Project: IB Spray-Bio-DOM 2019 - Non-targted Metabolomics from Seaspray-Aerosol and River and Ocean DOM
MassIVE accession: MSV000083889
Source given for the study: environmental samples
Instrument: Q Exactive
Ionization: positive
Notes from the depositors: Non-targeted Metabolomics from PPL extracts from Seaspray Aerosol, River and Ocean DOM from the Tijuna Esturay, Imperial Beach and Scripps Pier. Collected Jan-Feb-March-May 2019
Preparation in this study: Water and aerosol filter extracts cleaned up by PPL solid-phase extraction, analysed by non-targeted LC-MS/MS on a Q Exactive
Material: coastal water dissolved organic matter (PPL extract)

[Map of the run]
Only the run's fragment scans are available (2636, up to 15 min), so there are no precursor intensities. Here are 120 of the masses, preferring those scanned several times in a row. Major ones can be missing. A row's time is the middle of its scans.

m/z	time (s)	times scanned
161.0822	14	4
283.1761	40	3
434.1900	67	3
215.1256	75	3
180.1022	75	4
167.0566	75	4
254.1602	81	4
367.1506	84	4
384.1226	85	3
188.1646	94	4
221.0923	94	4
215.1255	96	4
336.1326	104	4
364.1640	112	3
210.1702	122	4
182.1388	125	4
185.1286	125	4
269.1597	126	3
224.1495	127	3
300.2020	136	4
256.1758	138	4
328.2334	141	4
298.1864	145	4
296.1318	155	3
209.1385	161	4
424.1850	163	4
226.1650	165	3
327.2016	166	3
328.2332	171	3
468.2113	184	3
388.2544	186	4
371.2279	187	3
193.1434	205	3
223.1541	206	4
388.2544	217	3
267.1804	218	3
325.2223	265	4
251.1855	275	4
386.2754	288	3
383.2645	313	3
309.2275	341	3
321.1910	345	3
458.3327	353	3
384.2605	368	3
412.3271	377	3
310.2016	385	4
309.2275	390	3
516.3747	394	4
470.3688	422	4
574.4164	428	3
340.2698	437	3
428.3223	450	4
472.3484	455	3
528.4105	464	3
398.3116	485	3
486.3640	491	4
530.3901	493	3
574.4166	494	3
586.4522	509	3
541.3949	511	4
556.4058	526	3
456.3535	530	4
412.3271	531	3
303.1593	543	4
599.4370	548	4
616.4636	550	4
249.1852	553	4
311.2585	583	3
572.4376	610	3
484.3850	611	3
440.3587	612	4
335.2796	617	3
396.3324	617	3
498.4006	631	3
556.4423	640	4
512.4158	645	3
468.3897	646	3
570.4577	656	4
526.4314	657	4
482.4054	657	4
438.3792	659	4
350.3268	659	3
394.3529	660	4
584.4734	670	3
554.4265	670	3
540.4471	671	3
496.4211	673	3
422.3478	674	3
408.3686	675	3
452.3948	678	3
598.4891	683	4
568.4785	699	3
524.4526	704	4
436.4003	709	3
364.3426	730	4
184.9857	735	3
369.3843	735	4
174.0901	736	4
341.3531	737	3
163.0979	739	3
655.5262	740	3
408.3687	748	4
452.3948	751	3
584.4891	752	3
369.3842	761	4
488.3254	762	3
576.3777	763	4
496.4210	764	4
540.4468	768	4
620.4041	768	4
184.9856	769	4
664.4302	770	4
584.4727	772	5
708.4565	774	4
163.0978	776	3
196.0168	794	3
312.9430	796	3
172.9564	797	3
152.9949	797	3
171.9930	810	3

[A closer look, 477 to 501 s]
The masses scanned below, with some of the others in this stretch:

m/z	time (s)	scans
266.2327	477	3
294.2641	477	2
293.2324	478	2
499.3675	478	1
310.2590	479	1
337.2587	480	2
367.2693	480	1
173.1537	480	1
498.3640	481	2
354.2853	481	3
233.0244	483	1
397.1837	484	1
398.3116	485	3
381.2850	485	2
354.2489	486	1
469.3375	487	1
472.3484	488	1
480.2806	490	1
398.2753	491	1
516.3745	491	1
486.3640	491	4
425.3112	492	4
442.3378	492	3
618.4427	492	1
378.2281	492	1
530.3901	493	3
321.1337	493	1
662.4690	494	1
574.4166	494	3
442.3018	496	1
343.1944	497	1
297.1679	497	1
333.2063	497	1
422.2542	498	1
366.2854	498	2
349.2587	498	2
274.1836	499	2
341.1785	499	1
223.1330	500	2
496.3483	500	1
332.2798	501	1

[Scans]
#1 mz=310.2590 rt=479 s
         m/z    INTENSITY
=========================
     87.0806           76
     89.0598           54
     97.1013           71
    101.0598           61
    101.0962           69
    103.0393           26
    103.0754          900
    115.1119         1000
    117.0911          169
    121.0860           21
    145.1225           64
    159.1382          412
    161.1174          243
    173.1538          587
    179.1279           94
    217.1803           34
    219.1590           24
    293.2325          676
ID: Likely formula C15H32O5 ([M+NH4]+, ion C15H36NO5+). Confidence 0.97. Class: Organooxygen compounds.
Assigned peaks:
- 87.0806 C5H11O+
- 89.0598 C4H9O2+
- 97.1013 C7H13+
- 101.0598 C5H9O2+
- 101.0962 C6H13O+
- 103.0754 C5H11O2+
- 115.1119 C7H15O+
- 117.0911 C6H13O2+
- 145.1225 C8H17O2+
- 159.1382 C9H19O2+
- 161.1174 C8H17O3+
- 179.1279 C8H19O4+
- 293.2325 C15H33O5+ (loss of NH3)
Structure candidates for C15H32O5 [M+NH4]+, most likely first:
- CCCCOCCCOCCCOCCOCCCO (in silico): 7%
- CCCCOCCCOCCCOCCOCCOC (in silico): 4%
- other: 89%

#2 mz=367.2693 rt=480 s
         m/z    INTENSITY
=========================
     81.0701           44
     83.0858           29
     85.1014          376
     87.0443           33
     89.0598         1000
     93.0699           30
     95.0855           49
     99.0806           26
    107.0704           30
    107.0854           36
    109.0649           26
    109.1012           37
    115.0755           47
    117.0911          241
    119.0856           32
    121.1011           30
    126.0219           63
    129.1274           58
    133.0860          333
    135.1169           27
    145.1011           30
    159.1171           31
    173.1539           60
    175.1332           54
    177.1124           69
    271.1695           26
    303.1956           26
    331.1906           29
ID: Likely formula C18H38O7 ([M+H]+, ion C18H39O7+). Confidence 0.95. Class: Organooxygen compounds.
Assigned peaks:
- 81.0701 C6H9+
- 85.1014 C6H13+
- 89.0598 C4H9O2+
- 95.0855 C7H11+
- 115.0755 C6H11O2+
- 117.0911 C6H13O2+
- 129.1274 C8H17O+
- 173.1539 C10H21O2+
- 175.1332 C9H19O3+
- 177.1124 C8H17O4+
Structure candidates for C18H38O7 [M+H]+, most likely first:
- CCC(C)CCOCCOCCOCCOCCOCCOCCO: 9%
- CCCCCCOCCOCCOCCOCCOCCOCCO: 8%
- other: 83%

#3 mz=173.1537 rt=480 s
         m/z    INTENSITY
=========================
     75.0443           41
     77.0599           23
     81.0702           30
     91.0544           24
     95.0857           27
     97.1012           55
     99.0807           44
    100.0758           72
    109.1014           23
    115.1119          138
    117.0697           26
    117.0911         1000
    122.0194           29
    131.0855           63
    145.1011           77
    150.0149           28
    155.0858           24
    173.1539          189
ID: Likely formula C10H20O2 ([M+H]+, ion C10H21O2+). Confidence 0.92.
Assigned peaks:
- 75.0443 C3H7O2+ (loss of C7H14)
- 97.1012 C7H13+ (loss of C3H8O2)
- 99.0807 C6H11O+ (loss of C4H10O)
- 115.1119 C7H15O+ (loss of C3H6O)
- 117.0911 C6H13O2+ (loss of C4H8)
- 173.1539 precursor

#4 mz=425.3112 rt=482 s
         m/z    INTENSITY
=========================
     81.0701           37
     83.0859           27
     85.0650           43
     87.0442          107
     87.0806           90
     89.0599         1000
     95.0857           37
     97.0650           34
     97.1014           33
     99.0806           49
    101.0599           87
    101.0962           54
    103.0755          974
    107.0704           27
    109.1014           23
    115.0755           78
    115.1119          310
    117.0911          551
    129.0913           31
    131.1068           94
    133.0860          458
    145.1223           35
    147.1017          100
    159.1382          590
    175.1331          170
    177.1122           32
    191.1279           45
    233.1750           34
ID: Likely formula C21H44O8 ([M+H]+, ion C21H45O8+). Confidence 0.98. Class: Organooxygen compounds.
Assigned peaks:
- 85.0650 C5H9O+
- 87.0442 C4H7O2+
- 87.0806 C5H11O+
- 89.0599 C4H9O2+
- 99.0806 C6H11O+
- 101.0599 C5H9O2+
- 101.0962 C6H13O+
- 103.0755 C5H11O2+
- 115.0755 C6H11O2+
- 115.1119 C7H15O+
- 117.0911 C6H13O2+
- 131.1068 C7H15O2+
- 147.1017 C7H15O3+
- 159.1382 C9H19O2+
- 175.1331 C9H19O3+
- 191.1279 C9H19O4+
Structure candidates for C21H44O8 [M+H]+, most likely first:
- CCCCOCCOCCOCCOCCOCCOCCOCCOC(C)C: 7%
- CCCCOCCOCCOCCOCCOCCOCCOCCOCCC (in silico): 6%
- other: 87%

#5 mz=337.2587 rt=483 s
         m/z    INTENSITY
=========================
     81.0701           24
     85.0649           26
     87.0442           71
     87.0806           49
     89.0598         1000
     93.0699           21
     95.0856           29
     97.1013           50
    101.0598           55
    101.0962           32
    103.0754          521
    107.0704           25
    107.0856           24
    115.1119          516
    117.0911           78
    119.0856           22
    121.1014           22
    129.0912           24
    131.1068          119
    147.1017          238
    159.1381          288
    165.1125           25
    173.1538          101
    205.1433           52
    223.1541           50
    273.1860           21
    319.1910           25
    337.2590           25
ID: Likely formula C17H36O6 ([M+H]+, ion C17H37O6+). Confidence 0.98.
Assigned peaks:
- 87.0442 C4H7O2+
- 87.0806 C5H11O+
- 89.0598 C4H9O2+
- 97.1013 C7H13+
- 101.0598 C5H9O2+
- 103.0754 C5H11O2+
- 115.1119 C7H15O+
- 117.0911 C6H13O2+
- 131.1068 C7H15O2+
- 147.1017 C7H15O3+
- 159.1381 C9H19O2+
- 173.1538 C10H21O2+
- 205.1433 C10H21O4+
- 223.1541 C10H23O5+
- 337.2590 precursor

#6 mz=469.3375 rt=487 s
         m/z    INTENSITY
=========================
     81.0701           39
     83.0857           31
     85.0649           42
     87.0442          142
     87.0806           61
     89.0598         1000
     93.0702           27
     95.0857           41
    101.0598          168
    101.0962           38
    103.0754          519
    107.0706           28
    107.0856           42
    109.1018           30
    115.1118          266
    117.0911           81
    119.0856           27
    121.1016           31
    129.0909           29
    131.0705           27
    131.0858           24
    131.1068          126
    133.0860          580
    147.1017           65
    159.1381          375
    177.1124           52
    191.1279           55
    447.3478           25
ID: Composition C23H49O9+; not identified further. Confidence 0.99.
Assigned peaks:
- 85.0649 C5H9O+
- 87.0442 C4H7O2+
- 87.0806 C5H11O+
- 89.0598 C4H9O2+
- 95.0857 C7H11+
- 101.0598 C5H9O2+
- 103.0754 C5H11O2+
- 107.0856 C8H11+
- 115.1118 C7H15O+
- 117.0911 C6H13O2+
- 131.1068 C7H15O2+
- 147.1017 C7H15O3+
- 159.1381 C9H19O2+
- 177.1124 C8H17O4+
- 191.1279 C9H19O4+

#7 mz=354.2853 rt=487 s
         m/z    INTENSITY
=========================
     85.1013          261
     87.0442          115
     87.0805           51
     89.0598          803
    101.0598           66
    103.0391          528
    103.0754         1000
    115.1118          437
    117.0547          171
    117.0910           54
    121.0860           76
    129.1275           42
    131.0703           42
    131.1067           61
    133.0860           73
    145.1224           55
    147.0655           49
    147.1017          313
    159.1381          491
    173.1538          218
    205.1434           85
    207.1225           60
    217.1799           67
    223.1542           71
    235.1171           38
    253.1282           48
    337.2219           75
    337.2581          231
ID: Appears at about the same time as scan 5, and together they fit one molecule, C17H36O6, as [M+H]+ there and [M+NH4]+ here. So this ion is probably C17H40NO6+.
Assigned peaks:
- 85.1013 C6H13+
- 87.0442 C4H7O2+
- 87.0805 C5H11O+
- 89.0598 C4H9O2+
- 101.0598 C5H9O2+
- 103.0391 C4H7O3+
- 103.0754 C5H11O2+
- 115.1118 C7H15O+
- 117.0547 C5H9O3+
- 117.0910 C6H13O2+
- 121.0860 C5H13O3+
- 129.1275 C8H17O+
- 131.0703 C6H11O3+
- 131.1067 C7H15O2+
- 145.1224 C8H17O2+
- 147.0655 C6H11O4+
- 147.1017 C7H15O3+
- 159.1381 C9H19O2+
- 173.1538 C10H21O2+
- 223.1542 C10H23O5+
- 337.2581 C17H37O6+ (loss of NH3)

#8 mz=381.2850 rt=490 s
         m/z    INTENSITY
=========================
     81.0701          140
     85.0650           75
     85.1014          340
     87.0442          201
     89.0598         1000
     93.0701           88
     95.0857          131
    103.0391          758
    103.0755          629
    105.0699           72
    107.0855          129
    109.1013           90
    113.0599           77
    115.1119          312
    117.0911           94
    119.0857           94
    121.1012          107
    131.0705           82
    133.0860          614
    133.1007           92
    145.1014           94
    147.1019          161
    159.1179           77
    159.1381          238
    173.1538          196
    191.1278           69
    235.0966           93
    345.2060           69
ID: Likely formula C19H40O7 ([M+H]+, ion C19H41O7+). Confidence 0.91. Class: Organooxygen compounds.
Assigned peaks:
- 81.0701 C6H9+
- 85.0650 C5H9O+
- 85.1014 C6H13+
- 87.0442 C4H7O2+
- 89.0598 C4H9O2+
- 93.0701 C7H9+
- 95.0857 C7H11+
- 103.0391 C4H7O3+
- 103.0755 C5H11O2+
- 105.0699 C8H9+
- 107.0855 C8H11+
- 109.1013 C8H13+
- 113.0599 C6H9O2+
- 115.1119 C7H15O+
- 117.0911 C6H13O2+
- 119.0857 C9H11+
- 121.1012 C9H13+
- 131.0705 C6H11O3+
- 145.1014 C11H13+
- 147.1019 C7H15O3+
- 159.1179 C12H15+
- 159.1381 C9H19O2+
- 173.1538 C10H21O2+
- 191.1278 C9H19O4+

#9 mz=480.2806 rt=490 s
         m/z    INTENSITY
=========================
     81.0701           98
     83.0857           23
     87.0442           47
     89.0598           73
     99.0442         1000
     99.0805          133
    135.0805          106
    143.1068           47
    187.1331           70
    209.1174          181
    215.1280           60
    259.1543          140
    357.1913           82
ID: Likely formula C22H38O10 ([M+NH4]+, ion C22H42NO10+). Confidence 0.97.
Assigned peaks:
- 81.0701 C6H9+
- 87.0442 C4H7O2+
- 89.0598 C4H9O2+
- 99.0442 C5H7O2+
- 99.0805 C6H11O+
- 135.0805 C9H11O+
- 143.1068 C8H15O2+
- 187.1331 C10H19O3+
- 209.1174 C12H17O3+
- 215.1280 C11H19O4+
- 259.1543 C13H23O5+

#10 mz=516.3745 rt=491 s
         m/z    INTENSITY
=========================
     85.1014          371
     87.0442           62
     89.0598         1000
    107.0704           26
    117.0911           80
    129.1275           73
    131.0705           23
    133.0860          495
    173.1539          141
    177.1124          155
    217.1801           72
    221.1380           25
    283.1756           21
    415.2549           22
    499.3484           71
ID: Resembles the [M+NH4]+ spectrum of Polidocanol (CCCCCCCCCCCCOCCOCCOCCOCCOCCOCCOCCOCCOCCO, m/z 600.4681); the precursor differs by -C6H12. Formula C24H50O10, [M+NH4]+. Suggests C6H12 fewer (shorter chain). The link is tentative.
Assigned peaks:
- 85.1014 C6H13+
- 87.0442 C4H7O2+
- 89.0598 C4H9O2+
- 107.0704 C4H11O3+
- 117.0911 C6H13O2+
- 129.1275 C8H17O+
- 131.0705 C6H11O3+
- 173.1539 C10H21O2+
- 177.1124 C8H17O4+
- 217.1801 C12H25O3+
- 221.1380 C10H21O5+
- 283.1756 C12H27O7+
- 415.2549 C18H39O10+
- 499.3484 C24H51O10+ (loss of NH3)

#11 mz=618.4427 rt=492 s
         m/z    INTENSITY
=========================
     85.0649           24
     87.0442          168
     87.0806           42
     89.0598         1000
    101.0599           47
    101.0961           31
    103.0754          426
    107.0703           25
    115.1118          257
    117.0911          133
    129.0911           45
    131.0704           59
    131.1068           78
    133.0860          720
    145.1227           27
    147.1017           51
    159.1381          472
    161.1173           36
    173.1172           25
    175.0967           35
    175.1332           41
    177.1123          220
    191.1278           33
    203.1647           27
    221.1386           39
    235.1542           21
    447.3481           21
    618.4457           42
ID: Likely formula C29H60O12 ([M+NH4]+, ion C29H64NO12+). Confidence 0.96. Class: Organooxygen compounds.
Assigned peaks:
- 87.0442 C4H7O2+
- 87.0806 C5H11O+
- 89.0598 C4H9O2+
- 101.0599 C5H9O2+
- 103.0754 C5H11O2+
- 115.1118 C7H15O+
- 117.0911 C6H13O2+
- 129.0911 C7H13O2+
- 131.0704 C6H11O3+
- 131.1068 C7H15O2+
- 147.1017 C7H15O3+
- 159.1381 C9H19O2+
- 175.1332 C9H19O3+
- 177.1123 C8H17O4+
- 618.4457 precursor

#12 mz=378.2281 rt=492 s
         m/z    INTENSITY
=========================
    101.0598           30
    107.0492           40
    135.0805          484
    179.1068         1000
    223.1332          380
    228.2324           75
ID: Composition C21H32NO5+; not identified further. Confidence 1.00. Class: Benzene and substituted derivatives.
Assigned peaks:
- 107.0492 C7H7O+
- 135.0805 C9H11O+
- 179.1068 C11H15O2+
- 223.1332 C13H19O3+

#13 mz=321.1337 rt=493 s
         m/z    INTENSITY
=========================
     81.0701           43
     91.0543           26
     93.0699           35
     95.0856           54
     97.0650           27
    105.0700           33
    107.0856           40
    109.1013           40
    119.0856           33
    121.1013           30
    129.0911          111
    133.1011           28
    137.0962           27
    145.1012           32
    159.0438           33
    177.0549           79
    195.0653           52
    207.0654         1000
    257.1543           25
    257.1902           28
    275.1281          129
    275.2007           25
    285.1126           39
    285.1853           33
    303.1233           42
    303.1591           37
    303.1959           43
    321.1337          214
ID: Level 3: C17H20O6 | [M+H]+ | mycophenolic acid or isomer | COc1c(C)c2c(c(O)c1CC=C(C)CCC(=O)O)C(=O)OC2. Belongs to Organoheterocyclic compounds > Isocoumarans.
Assigned peaks:
- 81.0701 C6H9+
- 91.0543 C7H7+
- 159.0438 C10H7O2+
- 177.0549 C10H9O3+
- 195.0653 C10H11O4+
- 207.0654 C11H11O4+
- 275.1281 C16H19O4+ (loss of CH2O2)
- 285.1126 C17H17O4+ (loss of 2 H2O)
- 303.1233 C17H19O5+ (loss of H2O)
- 321.1337 precursor

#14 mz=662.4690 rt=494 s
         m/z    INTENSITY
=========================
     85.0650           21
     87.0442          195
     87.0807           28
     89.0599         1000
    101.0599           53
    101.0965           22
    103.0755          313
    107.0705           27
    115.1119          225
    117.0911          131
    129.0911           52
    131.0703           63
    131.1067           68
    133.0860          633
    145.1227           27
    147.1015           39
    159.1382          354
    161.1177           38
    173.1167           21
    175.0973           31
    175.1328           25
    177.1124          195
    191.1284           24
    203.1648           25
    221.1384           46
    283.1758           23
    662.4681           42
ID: Likely formula C31H64O13 ([M+NH4]+, ion C31H68NO13+). Confidence 0.97. Class: Organooxygen compounds.
Assigned peaks:
- 87.0442 C4H7O2+
- 89.0599 C4H9O2+
- 101.0599 C5H9O2+
- 103.0755 C5H11O2+
- 115.1119 C7H15O+
- 117.0911 C6H13O2+
- 129.0911 C7H13O2+
- 131.0703 C6H11O3+
- 131.1067 C7H15O2+
- 159.1382 C9H19O2+
- 177.1124 C8H17O4+
- 221.1384 C10H21O5+
- 662.4681 precursor

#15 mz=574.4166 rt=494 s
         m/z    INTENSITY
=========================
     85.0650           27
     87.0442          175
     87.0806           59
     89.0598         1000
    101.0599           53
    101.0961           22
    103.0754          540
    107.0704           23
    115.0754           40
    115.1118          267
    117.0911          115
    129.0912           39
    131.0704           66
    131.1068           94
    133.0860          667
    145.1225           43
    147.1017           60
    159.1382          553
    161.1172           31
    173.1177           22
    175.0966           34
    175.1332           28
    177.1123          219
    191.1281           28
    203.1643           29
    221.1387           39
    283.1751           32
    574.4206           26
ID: Likely formula C27H56O11 ([M+NH4]+, ion C27H60NO11+). Confidence 0.98. Class: Organooxygen compounds.
Assigned peaks:
- 87.0442 C4H7O2+
- 87.0806 C5H11O+
- 89.0598 C4H9O2+
- 101.0599 C5H9O2+
- 103.0754 C5H11O2+
- 115.0754 C6H11O2+
- 115.1118 C7H15O+
- 117.0911 C6H13O2+
- 131.0704 C6H11O3+
- 131.1068 C7H15O2+
- 145.1225 C8H17O2+
- 147.1017 C7H15O3+
- 159.1382 C9H19O2+
- 177.1123 C8H17O4+
- 574.4206 precursor

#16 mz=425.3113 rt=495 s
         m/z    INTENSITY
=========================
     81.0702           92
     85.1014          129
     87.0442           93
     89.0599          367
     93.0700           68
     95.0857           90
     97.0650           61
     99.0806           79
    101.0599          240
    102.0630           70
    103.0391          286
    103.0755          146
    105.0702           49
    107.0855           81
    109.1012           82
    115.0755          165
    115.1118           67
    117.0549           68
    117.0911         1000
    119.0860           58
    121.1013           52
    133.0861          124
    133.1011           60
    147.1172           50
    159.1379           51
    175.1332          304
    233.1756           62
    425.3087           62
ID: [M+H]+ of C21H44O8; probably PPG (7), CC(O)COC(C)COC(C)COC(C)COC(C)COC(C)COC(C)CO or a near isomer. Confidence 0.78. Class: Organooxygen compounds.
Assigned peaks:
- 81.0702 C6H9+
- 85.1014 C6H13+
- 87.0442 C4H7O2+
- 89.0599 C4H9O2+
- 93.0700 C7H9+
- 95.0857 C7H11+
- 97.0650 C6H9O+
- 99.0806 C6H11O+
- 101.0599 C5H9O2+
- 103.0391 C4H7O3+
- 103.0755 C5H11O2+
- 105.0702 C8H9+
- 107.0855 C8H11+
- 109.1012 C8H13+
- 115.0755 C6H11O2+
- 115.1118 C7H15O+
- 117.0549 C5H9O3+
- 117.0911 C6H13O2+
- 119.0860 C9H11+
- 121.1013 C9H13+
- 147.1172 C11H15+
- 159.1379 C9H19O2+
- 175.1332 C9H19O3+
- 233.1756 C12H25O4+
- 425.3087 precursor
Structure candidates for C21H44O8 [M+H]+, most likely first:
- PPG (7), CC(O)COC(C)COC(C)COC(C)COC(C)COC(C)COC(C)CO: 28%
- CC(O)COCC(C)OCC(C)OCC(C)OCC(C)OCC(C)OCC(C)O: 5%
- OCCCOCCCOCCCOCCCOCCCOCCCOCCCO: 4%
- other: 63%

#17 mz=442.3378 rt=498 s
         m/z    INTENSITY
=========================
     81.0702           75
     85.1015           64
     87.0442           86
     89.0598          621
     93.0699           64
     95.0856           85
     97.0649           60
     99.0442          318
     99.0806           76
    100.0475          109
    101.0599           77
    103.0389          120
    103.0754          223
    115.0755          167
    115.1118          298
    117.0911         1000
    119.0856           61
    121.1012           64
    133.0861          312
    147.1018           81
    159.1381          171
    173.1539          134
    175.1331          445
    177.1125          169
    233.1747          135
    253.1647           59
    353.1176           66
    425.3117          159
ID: [M+NH4]+ of C21H44O8; a weak lead is PPG (7), CC(O)COC(C)COC(C)COC(C)COC(C)COC(C)COC(C)CO or something close to it. Confidence 0.53.
Assigned peaks:
- 81.0702 C6H9+
- 85.1015 C6H13+
- 87.0442 C4H7O2+
- 89.0598 C4H9O2+
- 93.0699 C7H9+
- 95.0856 C7H11+
- 97.0649 C6H9O+
- 99.0442 C5H7O2+
- 99.0806 C6H11O+
- 101.0599 C5H9O2+
- 103.0389 C4H7O3+
- 103.0754 C5H11O2+
- 115.0755 C6H11O2+
- 115.1118 C7H15O+
- 117.0911 C6H13O2+
- 119.0856 C9H11+
- 121.1012 C9H13+
- 147.1018 C7H15O3+
- 159.1381 C9H19O2+
- 173.1539 C10H21O2+
- 175.1331 C9H19O3+
- 177.1125 C8H17O4+
- 233.1747 C12H25O4+
- 253.1647 C11H25O6+
- 425.3117 C21H45O8+ (loss of NH3)

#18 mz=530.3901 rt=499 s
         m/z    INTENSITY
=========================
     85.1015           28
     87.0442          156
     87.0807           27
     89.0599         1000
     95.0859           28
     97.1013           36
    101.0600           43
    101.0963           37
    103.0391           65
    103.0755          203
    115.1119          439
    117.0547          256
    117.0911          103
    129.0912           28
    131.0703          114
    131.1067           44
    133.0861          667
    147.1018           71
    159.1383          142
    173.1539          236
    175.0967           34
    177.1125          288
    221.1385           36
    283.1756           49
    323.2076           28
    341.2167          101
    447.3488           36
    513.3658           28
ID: Likely formula C25H52O10 ([M+NH4]+, ion C25H56NO10+). Confidence 0.90. Class: Organooxygen compounds.
Assigned peaks:
- 87.0442 C4H7O2+
- 89.0599 C4H9O2+
- 101.0600 C5H9O2+
- 103.0391 C4H7O3+
- 103.0755 C5H11O2+
- 115.1119 C7H15O+
- 117.0547 C5H9O3+
- 117.0911 C6H13O2+
- 131.0703 C6H11O3+
- 131.1067 C7H15O2+
- 147.1018 C7H15O3+
- 159.1383 C9H19O2+
- 173.1539 C10H21O2+
- 177.1125 C8H17O4+
- 283.1756 C12H27O7+
- 341.2167 C15H33O8+

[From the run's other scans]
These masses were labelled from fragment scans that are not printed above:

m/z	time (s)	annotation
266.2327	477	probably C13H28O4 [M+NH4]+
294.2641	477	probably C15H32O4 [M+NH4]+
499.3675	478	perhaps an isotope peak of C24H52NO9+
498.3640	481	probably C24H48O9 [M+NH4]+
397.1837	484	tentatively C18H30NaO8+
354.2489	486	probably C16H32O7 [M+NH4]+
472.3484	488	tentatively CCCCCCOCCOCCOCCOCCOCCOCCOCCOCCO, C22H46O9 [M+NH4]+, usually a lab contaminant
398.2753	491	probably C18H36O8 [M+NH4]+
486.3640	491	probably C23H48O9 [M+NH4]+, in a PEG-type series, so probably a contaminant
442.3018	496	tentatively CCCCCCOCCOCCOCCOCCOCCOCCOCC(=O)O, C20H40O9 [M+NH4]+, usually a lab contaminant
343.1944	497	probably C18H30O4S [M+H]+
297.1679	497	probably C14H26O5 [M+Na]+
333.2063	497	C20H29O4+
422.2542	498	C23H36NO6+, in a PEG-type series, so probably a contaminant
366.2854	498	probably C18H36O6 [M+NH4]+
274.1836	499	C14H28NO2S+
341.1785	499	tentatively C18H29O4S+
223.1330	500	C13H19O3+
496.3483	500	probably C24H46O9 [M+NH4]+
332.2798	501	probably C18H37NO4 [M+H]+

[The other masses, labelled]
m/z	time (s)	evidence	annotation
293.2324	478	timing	probably [M+H]+ of the molecule that gives 310.2590 (C15H32O5)
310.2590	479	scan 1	probably C15H32O5 [M+NH4]+
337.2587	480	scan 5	probably C17H36O6 [M+H]+
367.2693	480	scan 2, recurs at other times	probably C18H38O7 [M+H]+ (perhaps background, or a peak's tail)
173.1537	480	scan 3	probably C10H20O2 [M+H]+
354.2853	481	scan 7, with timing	probably [M+NH4]+ of the molecule that gives 337.2587 (C17H36O6)
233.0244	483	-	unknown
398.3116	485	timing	probably [M+NH4]+ of the molecule that gives 381.2850 (C19H40O7)
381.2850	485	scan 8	probably C19H40O7 [M+H]+
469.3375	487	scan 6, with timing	probably [M+H]+ of the molecule that gives 486.3640 (C23H48O9), in a PEG-type series, so probably a contaminant
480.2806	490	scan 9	probably C22H38O10 [M+NH4]+
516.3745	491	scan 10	probably C24H50O10 [M+NH4]+, in a PEG-type series, so probably a contaminant
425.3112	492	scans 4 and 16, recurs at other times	likely PPG (7) or an isomer, C21H44O8 [M+H]+, usually a lab contaminant (perhaps background, or a peak's tail)
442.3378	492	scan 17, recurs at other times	tentatively PPG (7) or an isomer, C21H44O8 [M+NH4]+, usually a lab contaminant (perhaps background, or a peak's tail)
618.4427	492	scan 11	probably C29H60O12 [M+NH4]+, in a PEG-type series, so probably a contaminant
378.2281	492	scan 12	C21H32NO5+, in a PEG-type series, so probably a contaminant
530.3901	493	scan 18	probably C25H52O10 [M+NH4]+, in a PEG-type series, so probably a contaminant
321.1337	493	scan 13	tentatively mycophenolic acid or an isomer, C17H20O6 [M+H]+
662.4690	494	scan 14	probably C31H64O13 [M+NH4]+, in a PEG-type series, so probably a contaminant
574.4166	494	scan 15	probably C27H56O11 [M+NH4]+, in a PEG-type series, so probably a contaminant
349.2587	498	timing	probably [M+H]+ of the molecule that gives 366.2854 (C18H36O6)

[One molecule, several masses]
- At 479 s, 2 masses probably come from one molecule, C15H32O5: 310.2590 [M+NH4]+ and 293.2324 [M+H]+.
- At 480 s, 2 masses probably come from one molecule, C17H36O6: 337.2587 [M+H]+ and 354.2853 [M+NH4]+.
- At 485 s, 2 masses probably come from one molecule, C19H40O7: 381.2850 [M+H]+ and 398.3116 [M+NH4]+.
- At 491 s, 2 masses probably come from one molecule, C23H48O9, in a PEG-type series, so probably a contaminant: 486.3640 [M+NH4]+ and 469.3375 [M+H]+.
- At 498 s, 2 masses probably come from one molecule, C18H36O6: 366.2854 [M+NH4]+ and 349.2587 [M+H]+.